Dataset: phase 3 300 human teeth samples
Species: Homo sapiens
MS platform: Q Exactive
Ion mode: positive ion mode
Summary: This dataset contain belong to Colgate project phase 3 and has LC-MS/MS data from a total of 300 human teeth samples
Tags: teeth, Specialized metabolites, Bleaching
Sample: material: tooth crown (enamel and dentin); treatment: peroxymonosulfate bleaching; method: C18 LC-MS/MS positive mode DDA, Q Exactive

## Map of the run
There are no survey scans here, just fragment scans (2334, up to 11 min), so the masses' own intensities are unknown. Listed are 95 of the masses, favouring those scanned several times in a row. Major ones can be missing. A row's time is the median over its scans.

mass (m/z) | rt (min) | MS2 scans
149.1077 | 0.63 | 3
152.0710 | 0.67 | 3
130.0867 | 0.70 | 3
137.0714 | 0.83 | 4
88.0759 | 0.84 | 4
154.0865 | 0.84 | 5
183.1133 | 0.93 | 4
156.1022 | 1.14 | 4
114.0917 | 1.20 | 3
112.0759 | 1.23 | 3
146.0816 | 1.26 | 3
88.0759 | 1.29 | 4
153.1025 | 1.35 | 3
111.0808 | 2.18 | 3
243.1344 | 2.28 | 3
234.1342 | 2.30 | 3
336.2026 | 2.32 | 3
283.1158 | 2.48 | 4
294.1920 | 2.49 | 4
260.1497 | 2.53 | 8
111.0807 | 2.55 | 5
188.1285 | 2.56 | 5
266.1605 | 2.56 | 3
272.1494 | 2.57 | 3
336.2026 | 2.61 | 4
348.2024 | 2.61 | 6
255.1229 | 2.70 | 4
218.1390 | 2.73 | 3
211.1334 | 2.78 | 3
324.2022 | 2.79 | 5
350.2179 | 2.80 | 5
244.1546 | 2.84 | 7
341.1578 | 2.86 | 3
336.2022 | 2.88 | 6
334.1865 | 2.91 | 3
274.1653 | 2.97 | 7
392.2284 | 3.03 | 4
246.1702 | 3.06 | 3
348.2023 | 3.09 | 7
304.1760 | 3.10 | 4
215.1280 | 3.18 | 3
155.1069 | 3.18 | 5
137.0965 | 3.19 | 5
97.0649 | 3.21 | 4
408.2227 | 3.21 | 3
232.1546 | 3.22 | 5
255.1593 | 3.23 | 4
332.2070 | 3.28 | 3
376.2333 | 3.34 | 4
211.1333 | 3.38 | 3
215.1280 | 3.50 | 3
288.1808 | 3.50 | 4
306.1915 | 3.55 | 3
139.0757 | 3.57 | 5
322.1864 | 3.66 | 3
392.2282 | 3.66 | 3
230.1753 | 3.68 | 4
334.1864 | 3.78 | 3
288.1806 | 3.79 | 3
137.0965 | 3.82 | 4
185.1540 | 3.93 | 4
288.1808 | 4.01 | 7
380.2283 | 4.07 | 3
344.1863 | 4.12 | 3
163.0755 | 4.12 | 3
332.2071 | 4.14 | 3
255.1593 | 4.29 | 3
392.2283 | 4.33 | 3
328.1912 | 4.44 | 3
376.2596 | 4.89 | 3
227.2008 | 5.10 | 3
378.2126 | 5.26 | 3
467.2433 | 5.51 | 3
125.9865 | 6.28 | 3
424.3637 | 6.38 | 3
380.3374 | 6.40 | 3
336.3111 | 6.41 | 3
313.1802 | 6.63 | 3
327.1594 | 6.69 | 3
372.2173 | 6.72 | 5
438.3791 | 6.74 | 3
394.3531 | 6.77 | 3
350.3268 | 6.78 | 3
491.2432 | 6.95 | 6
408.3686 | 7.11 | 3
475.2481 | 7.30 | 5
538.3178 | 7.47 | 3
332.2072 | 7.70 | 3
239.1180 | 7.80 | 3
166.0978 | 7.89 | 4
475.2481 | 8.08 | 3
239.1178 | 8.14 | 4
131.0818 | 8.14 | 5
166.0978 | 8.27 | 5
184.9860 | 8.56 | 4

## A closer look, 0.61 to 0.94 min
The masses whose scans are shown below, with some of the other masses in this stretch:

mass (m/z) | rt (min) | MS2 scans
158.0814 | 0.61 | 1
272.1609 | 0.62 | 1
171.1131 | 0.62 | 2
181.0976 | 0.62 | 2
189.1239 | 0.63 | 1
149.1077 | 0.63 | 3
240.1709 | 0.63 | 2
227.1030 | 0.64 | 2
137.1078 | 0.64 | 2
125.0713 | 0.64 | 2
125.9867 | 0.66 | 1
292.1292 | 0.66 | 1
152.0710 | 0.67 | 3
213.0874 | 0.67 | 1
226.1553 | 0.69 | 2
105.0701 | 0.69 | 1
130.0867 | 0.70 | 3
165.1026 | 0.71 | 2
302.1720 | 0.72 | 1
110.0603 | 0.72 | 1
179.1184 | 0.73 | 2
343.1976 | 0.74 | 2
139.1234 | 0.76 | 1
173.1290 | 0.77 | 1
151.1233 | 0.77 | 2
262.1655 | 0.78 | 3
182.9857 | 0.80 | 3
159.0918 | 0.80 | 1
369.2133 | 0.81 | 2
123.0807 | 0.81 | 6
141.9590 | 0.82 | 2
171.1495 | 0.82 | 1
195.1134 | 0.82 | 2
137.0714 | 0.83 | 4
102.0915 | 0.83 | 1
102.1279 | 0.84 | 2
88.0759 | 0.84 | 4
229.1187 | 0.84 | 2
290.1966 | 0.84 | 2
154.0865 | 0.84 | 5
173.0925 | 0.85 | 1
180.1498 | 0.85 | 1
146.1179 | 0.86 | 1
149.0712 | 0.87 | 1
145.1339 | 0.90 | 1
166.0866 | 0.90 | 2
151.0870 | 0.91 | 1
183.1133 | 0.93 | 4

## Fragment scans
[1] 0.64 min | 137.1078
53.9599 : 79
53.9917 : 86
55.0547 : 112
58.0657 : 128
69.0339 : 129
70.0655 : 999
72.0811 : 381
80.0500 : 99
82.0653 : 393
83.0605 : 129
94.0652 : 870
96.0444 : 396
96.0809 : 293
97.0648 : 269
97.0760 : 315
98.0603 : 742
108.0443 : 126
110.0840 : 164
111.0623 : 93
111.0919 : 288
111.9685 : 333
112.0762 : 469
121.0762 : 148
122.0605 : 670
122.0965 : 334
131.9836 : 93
Tentative composition C8H13N2+.
Peak formulas, by exact mass: 121.0762 C7H9N2+ (loss of CH4); 111.0919 C6H11N2+ (loss of C2H2); 97.0760 C5H9N2+ (loss of C3H4); 96.0809 C6H10N+ (loss of C2H3N); 94.0652 C6H8N+ (loss of C2H5N); 83.0605 C4H7N2+ (loss of C4H6); 82.0653 C5H8N+ (loss of C3H5N); 80.0500 C5H6N+ (loss of C3H7N); 72.0811 C4H10N+ (loss of C4H3N); 70.0655 C4H8N+ (loss of C4H5N); 58.0657 C3H8N+ (loss of C5H5N); 55.0547 C4H7+ (loss of C4H6N2)

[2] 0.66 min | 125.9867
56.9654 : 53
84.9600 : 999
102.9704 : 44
Reads as calcium adduct ion (CaC3H4NO2+).

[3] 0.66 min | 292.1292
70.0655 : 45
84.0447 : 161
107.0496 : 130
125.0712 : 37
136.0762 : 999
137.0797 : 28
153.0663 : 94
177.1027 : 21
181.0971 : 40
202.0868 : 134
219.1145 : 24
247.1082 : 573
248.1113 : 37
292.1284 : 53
Tentative composition C14H18N3O4+. Class: Carboxylic acids and derivatives.
Peak formulas, by exact mass: 292.1284 precursor; 247.1082 C13H15N2O3+ (loss of CH3NO); 202.0868 C12H12NO2+ (loss of C2H6N2O2); 153.0663 C7H9N2O2+ (loss of C7H9NO2); 136.0762 C8H10NO+ (loss of C6H8N2O3); 107.0496 C7H7O+ (loss of C7H11N3O3); 84.0447 C4H6NO+; 70.0655 C4H8N+

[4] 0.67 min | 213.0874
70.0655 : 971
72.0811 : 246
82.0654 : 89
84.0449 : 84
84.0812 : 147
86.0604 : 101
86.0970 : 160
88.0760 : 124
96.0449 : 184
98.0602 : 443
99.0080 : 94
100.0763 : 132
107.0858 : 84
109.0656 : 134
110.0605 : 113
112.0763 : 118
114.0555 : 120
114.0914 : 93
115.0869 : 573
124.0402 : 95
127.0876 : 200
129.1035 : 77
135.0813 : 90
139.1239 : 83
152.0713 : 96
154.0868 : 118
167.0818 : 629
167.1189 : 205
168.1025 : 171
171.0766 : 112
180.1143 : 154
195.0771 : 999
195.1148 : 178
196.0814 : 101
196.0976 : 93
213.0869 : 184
[M+H]+ of C9H12N2O4; a weak lead is 4-oxo-4-[(2-oxopiperidin-3-yl)amino]but-2-enoic acid, O=C(O)C=CC(=O)NC1CCCNC1=O or something close to it.
Peak formulas, by exact mass: 213.0869 precursor; 195.0771 C9H11N2O3+ (loss of H2O); 171.0766 C7H11N2O3+ (loss of C2H2O); 167.0818 C8H11N2O2+ (loss of CH2O2); 154.0868 C8H12NO2+ (loss of CHNO2); 152.0713 C8H10NO2+ (loss of CH3NO2); 129.1035 C6H13N2O+ (loss of C3O3); 127.0876 C6H11N2O+ (loss of C3H2O3); 124.0402 C6H6NO2+ (loss of C3H7NO2); 115.0869 C5H11N2O+ (loss of C4H2O3); 114.0914 C6H12NO+ (loss of C3HNO3); 114.0555 C5H8NO2+ (loss of C4H5NO2); 112.0763 C6H10NO+ (loss of C3H3NO3); 110.0605 C6H8NO+ (loss of C3H5NO3); 109.0656 C7H9O+ (loss of C2H4N2O3); 107.0858 C8H11+ (loss of CH2N2O4); 100.0763 C5H10NO+ (loss of C4H3NO3); 99.0080 C4H3O3+ (loss of C5H10N2O); 98.0602 C5H8NO+ (loss of C4H5NO3); 96.0449 C5H6NO+ (loss of C4H7NO3); 88.0760 C4H10NO+ (loss of C5H3NO3); 86.0604 C4H8NO+ (loss of C5H5NO3); 84.0812 C5H10N+ (loss of C4H3NO4); 84.0449 C4H6NO+ (loss of C5H7NO3); 82.0654 C5H8N+ (loss of C4H5NO4); 72.0811 C4H10N+ (loss of C5H3NO4); 70.0655 C4H8N+ (loss of C5H5NO4)
Possible structures for C9H12N2O4 [M+H]+ (probability): 4-oxo-4-[(2-oxopiperidin-3-yl)amino]but-2-enoic acid, O=C(O)C=CC(=O)NC1CCCNC1=O: 20%; other: 80%

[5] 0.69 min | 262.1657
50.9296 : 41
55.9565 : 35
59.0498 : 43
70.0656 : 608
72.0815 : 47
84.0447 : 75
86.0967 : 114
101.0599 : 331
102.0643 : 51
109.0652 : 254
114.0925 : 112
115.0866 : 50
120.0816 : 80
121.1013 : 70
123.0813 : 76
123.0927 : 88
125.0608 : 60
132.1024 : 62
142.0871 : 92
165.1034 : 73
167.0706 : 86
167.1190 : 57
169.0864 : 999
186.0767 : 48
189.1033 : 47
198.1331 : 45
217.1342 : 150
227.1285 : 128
Tentative composition C12H24NO5+.
Peak formulas, by exact mass: 227.1285 C12H19O4+ (loss of H2O + NH3); 169.0864 C9H13O3+; 167.0706 C9H11O3+; 125.0608 C7H9O2+; 121.1013 C9H13+; 109.0652 C7H9O+; 101.0599 C5H9O2+ (loss of C7H15NO3); 59.0498 C3H7O+

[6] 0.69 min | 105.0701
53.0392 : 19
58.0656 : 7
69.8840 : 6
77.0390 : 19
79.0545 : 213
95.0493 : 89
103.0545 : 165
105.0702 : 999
Ion formula C8H9+; adduct and structure open.

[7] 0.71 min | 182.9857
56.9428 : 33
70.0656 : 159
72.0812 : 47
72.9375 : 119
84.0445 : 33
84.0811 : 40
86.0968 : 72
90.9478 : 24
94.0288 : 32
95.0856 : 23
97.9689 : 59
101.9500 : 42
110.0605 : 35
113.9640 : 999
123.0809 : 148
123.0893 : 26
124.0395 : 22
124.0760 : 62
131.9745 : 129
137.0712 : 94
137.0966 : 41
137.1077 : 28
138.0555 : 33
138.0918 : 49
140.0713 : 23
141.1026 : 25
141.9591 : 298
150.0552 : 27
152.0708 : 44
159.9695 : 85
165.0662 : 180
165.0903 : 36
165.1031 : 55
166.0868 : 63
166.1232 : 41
Reads as iron adduct ion (FeC5H7N2O2+).

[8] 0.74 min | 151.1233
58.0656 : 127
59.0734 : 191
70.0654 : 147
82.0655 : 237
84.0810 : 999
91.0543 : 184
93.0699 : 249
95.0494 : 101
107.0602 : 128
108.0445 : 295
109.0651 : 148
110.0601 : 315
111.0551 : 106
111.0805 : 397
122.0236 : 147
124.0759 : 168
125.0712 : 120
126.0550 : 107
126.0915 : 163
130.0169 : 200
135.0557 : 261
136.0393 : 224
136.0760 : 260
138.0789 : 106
Tentative composition C9H15N2+. Some main peaks are unassigned, so the spectrum may be mixed.

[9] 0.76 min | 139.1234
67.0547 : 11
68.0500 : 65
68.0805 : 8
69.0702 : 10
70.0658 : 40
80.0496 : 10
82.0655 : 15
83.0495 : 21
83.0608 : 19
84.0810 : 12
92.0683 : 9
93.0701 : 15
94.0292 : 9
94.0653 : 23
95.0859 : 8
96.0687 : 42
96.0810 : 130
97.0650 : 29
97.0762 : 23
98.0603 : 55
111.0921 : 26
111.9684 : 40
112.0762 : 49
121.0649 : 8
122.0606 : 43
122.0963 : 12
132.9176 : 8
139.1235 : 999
Ion formula C8H15N2+; adduct and structure open. This scan alone may not settle the call.
Peak formulas, by exact mass: 139.1235 precursor; 122.0963 C8H12N+ (loss of NH3); 111.0921 C6H11N2+ (loss of C2H4); 97.0762 C5H9N2+ (loss of C3H6); 96.0810 C6H10N+ (loss of C2H5N); 95.0859 C7H11+ (loss of CH4N2); 94.0653 C6H8N+ (loss of C2H7N); 93.0701 C7H9+ (loss of CH6N2); 84.0810 C5H10N+ (loss of C3H5N); 83.0608 C4H7N2+ (loss of C4H8); 82.0655 C5H8N+ (loss of C3H7N); 80.0496 C5H6N+ (loss of C3H9N); 70.0658 C4H8N+ (loss of C4H7N); 69.0702 C5H9+ (loss of C3H6N2); 68.0500 C4H6N+ (loss of C4H9N); 67.0547 C5H7+ (loss of C3H8N2)
Possible structures for C8H14N2 [M+H]+ (probability): 4-pyrrol-1-ylbutan-1-amine, NCCCCn1cccc1: 23%; other: 77%

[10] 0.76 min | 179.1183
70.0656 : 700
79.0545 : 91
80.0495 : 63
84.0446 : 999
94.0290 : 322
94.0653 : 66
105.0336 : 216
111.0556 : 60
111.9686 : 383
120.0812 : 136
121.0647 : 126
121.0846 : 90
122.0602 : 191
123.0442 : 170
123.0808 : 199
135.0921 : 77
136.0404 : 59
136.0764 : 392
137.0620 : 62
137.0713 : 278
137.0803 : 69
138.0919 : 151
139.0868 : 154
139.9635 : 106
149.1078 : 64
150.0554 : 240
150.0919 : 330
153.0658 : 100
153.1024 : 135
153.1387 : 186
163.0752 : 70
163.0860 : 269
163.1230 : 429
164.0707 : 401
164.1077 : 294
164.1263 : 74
Tentative composition C10H15N2O+.
Peak formulas, by exact mass: 163.0860 C9H11N2O+ (loss of CH4); 153.1024 C8H13N2O+ (loss of C2H2); 150.0919 C9H12NO+ (loss of CH3N); 149.1078 C9H13N2+ (loss of CH2O); 139.0868 C7H11N2O+ (loss of C3H4); 138.0919 C8H12NO+ (loss of C2H3N); 137.0713 C7H9N2O+ (loss of C3H6); 136.0764 C8H10NO+ (loss of C2H5N); 135.0921 C8H11N2+ (loss of C2H4O); 122.0602 C7H8NO+ (loss of C3H7N); 121.0647 C8H9O+ (loss of C2H6N2); 120.0812 C8H10N+ (loss of C2H5NO); 111.0556 C5H7N2O+ (loss of C5H8); 105.0336 C7H5O+ (loss of C3H10N2); 94.0653 C6H8N+ (loss of C4H7NO); 94.0290 C5H4NO+ (loss of C5H11N); 84.0446 C4H6NO+ (loss of C6H9N); 80.0495 C5H6N+ (loss of C5H9NO); 79.0545 C6H7+ (loss of C4H8N2O); 70.0656 C4H8N+ (loss of C6H7NO)

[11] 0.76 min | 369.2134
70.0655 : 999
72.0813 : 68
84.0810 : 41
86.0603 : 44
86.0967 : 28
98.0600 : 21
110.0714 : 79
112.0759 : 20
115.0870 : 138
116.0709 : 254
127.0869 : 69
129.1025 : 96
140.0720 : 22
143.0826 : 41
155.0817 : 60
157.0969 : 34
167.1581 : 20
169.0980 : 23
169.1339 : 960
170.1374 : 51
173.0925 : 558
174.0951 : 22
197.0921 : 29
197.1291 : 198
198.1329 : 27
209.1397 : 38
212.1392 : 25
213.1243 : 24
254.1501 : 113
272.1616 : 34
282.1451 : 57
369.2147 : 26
[M+H]+ of C17H28N4O5; probably Pro-Val-Gly-Pro, CC(C)C(NC(=O)C1CCCN1)C(=O)NCC(=O)N1CCCC1C(=O)O or a near isomer. Class: Polypeptides.
Peak formulas, by exact mass: 369.2147 precursor; 282.1451 C13H20N3O4+ (loss of C4H9NO); 254.1501 C12H20N3O3+ (loss of C5H9NO2); 197.1291 C10H17N2O2+ (loss of C7H12N2O3); 173.0925 C7H13N2O3+ (loss of C10H16N2O2); 169.1339 C9H17N2O+; 155.0817 C7H11N2O2+; 143.0826 C6H11N2O2+; 129.1025 C6H13N2O+; 127.0869 C6H11N2O+; 116.0709 C5H10NO2+; 115.0870 C5H11N2O+; 110.0714 C5H8N3+; 86.0603 C4H8NO+; 84.0810 C5H10N+; 72.0813 C4H10N+; 70.0655 C4H8N+

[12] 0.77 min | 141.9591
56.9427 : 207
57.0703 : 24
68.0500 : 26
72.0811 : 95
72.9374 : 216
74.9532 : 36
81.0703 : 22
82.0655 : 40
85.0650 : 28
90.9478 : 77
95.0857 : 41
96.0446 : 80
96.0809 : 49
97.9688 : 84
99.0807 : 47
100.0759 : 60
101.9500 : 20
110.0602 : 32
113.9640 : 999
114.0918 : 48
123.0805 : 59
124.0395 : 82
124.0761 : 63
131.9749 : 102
Reads as iron adduct ion (FeC3H4NO2+).

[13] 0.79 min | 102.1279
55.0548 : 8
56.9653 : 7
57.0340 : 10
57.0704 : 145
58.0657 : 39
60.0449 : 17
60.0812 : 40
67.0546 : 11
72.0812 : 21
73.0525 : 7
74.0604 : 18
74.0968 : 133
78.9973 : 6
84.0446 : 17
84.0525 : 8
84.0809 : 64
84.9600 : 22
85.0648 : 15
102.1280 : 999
Tentatively Triethylamine, CCN(CC)CC (C6H15N, [M+H]+). Class: Organonitrogen compounds.
Peak formulas, by exact mass: 102.1280 precursor; 74.0968 C4H12N+ (loss of C2H4); 72.0812 C4H10N+ (loss of C2H6); 60.0812 C3H10N+ (loss of C3H6); 58.0657 C3H8N+ (loss of C3H8); 57.0704 C4H9+ (loss of C2H7N); 55.0548 C4H7+
Possible structures for C6H15N [M+H]+ (probability): Triethylamine, CCN(CC)CC: 67%; N,N-dimethylbutylamine, CCCCN(C)C: 3%; other: 30%

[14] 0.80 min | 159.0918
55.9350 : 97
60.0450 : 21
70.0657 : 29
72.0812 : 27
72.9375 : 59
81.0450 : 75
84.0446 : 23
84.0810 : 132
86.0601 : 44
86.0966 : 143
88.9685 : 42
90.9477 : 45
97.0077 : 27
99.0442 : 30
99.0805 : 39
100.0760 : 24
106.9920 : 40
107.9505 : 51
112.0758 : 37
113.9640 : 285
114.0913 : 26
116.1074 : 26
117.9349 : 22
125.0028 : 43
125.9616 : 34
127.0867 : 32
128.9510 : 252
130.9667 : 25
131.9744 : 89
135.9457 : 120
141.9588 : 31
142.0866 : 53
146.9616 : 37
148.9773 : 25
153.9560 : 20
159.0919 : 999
C10H11N2+; most likely C10H10N2 as [M+H]+. No structure assigned.

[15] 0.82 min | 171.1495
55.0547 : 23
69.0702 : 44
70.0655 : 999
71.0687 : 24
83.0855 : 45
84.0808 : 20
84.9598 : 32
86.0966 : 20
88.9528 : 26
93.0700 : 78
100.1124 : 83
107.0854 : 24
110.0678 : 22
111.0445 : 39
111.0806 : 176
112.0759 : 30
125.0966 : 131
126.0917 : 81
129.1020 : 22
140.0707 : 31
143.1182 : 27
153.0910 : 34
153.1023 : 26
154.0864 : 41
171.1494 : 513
C9H19N2O+; most likely C9H18N2O as [M+H]+. No structure assigned. Class: Carboxylic acids and derivatives.
Peak formulas, by exact mass: 171.1494 precursor; 126.0917 C7H12NO+ (loss of C2H7N); 125.0966 C8H13O+ (loss of CH6N2); 111.0806 C7H11O+ (loss of C2H8N2); 100.1124 C6H14N+ (loss of C3H5NO); 93.0700 C7H9+; 83.0855 C6H11+ (loss of C3H8N2O); 70.0655 C4H8N+ (loss of C5H11NO); 69.0702 C5H9+ (loss of C4H10N2O)

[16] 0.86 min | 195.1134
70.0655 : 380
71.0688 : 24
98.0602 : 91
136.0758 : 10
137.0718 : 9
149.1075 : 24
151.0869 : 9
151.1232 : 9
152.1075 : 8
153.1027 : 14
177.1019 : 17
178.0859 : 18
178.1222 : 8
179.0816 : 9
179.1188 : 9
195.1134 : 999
[M+H]+ of C10H14N2O2; a weak lead is O=C1C2CCCN2C(=O)C2CCCN12 or something close to it.
Peak formulas, by exact mass: 195.1134 precursor; 178.0859 C10H12NO2+ (loss of NH3); 177.1019 C10H13N2O+ (loss of H2O); 149.1075 C9H13N2+ (loss of CH2O2); 98.0602 C5H8NO+ (loss of C5H7NO); 70.0655 C4H8N+ (loss of C6H7NO2)

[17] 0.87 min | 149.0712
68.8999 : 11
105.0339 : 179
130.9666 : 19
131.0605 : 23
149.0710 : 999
C8H9N2O+; most likely C8H8N2O as [M+H]+. No structure assigned.
Peak formulas, by exact mass: 149.0710 precursor; 131.0605 C8H7N2+ (loss of H2O); 105.0339 C7H5O+ (loss of CH4N2)
Possible structures for C8H8N2O [M+H]+ (probability): 2-hydrazinylidene-1-phenylethanone, NN=CC(=O)c1ccccc1: 4%; 4-(furan-2-yl)-1,4-dihydropyrimidine, C1=CC(c2ccco2)N=CN1: 4%; 2-amino-1H-indol-6-ol, Nc1cc2ccc(O)cc2[nH]1: 3%; other: 89%

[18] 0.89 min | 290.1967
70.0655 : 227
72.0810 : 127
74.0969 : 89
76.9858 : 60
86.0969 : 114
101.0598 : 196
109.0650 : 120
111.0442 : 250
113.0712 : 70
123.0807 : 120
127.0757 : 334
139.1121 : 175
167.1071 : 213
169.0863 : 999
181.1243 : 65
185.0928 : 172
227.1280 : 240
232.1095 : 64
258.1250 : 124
Tentative composition C14H28NO5+.
Peak formulas, by exact mass: 227.1280 C12H19O4+; 139.1121 C9H15O+ (loss of C5H13NO4); 127.0757 C7H11O2+ (loss of C7H17NO3); 111.0442 C6H7O2+; 109.0650 C7H9O+; 101.0598 C5H9O2+ (loss of C9H19NO3)

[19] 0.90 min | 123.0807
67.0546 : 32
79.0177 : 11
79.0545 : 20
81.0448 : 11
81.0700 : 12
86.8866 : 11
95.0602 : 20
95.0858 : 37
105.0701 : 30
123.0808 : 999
Ion formula C8H11O+; adduct and structure open.
Peak formulas, by exact mass: 105.0701 C8H9+ (loss of H2O); 95.0858 C7H11+ (loss of CO); 81.0700 C6H9+ (loss of C2H2O); 79.0545 C6H7+ (loss of C2H4O); 79.0177 C5H3O+ (loss of C3H8); 67.0546 C5H7+ (loss of C3H4O)

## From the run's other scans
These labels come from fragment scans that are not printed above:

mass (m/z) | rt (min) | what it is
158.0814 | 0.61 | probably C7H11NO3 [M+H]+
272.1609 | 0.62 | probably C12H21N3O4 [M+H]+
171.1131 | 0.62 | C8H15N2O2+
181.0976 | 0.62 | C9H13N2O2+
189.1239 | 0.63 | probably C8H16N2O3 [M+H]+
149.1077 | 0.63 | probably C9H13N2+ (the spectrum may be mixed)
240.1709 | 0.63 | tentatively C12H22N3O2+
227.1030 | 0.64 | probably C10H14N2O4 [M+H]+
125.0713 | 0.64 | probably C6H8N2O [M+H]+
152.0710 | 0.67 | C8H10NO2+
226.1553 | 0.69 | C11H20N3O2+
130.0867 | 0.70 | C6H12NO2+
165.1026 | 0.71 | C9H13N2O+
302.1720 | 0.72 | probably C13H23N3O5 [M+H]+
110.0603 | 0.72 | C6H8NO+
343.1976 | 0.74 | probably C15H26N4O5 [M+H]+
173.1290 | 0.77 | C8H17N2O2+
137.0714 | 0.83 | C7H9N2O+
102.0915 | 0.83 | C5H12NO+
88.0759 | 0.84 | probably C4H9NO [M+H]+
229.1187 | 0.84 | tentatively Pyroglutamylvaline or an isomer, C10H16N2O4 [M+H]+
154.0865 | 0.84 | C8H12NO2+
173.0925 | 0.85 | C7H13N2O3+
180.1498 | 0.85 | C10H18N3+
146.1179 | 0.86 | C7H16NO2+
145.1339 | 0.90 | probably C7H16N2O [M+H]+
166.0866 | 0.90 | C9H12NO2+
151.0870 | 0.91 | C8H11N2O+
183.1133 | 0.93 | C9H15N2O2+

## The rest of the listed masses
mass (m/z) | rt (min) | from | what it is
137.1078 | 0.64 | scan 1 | tentatively C8H13N2+
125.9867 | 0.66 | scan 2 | probably a calcium adduct ion
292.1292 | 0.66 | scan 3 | tentatively C14H18N3O4+
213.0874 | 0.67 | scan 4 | tentatively 4-oxo-4-[(2-oxopiperidin-3-yl)amino]but-2-enoic acid or an isomer, C9H12N2O4 [M+H]+
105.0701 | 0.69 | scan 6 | probably C8H9+
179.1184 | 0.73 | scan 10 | tentatively C10H15N2O+
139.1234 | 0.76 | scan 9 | probably C8H15N2+
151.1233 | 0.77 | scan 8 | tentatively C9H15N2+ (the spectrum may be mixed)
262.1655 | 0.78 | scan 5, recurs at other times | tentatively C12H24NO5+ (perhaps background, or a peak's tail)
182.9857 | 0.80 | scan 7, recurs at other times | probably an iron adduct ion (perhaps background, or a peak's tail)
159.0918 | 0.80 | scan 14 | probably C10H10N2 [M+H]+
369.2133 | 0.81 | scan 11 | likely Pro-Val-Gly-Pro or an isomer, C17H28N4O5 [M+H]+
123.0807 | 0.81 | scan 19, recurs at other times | C8H11O+ (perhaps background, or a peak's tail)
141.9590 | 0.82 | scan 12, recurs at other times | probably an iron adduct ion (perhaps background, or a peak's tail)
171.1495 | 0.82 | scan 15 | probably C9H18N2O [M+H]+
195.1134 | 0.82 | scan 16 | tentatively O=C1C2CCCN2C(=O)C2CCCN12 or an isomer, C10H14N2O2 [M+H]+
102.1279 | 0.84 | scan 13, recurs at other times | tentatively Triethylamine, C6H15N [M+H]+, usually a lab contaminant (perhaps background, or a peak's tail)
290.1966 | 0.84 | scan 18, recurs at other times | tentatively C14H28NO5+ (perhaps background, or a peak's tail)
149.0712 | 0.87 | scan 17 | probably C8H8N2O [M+H]+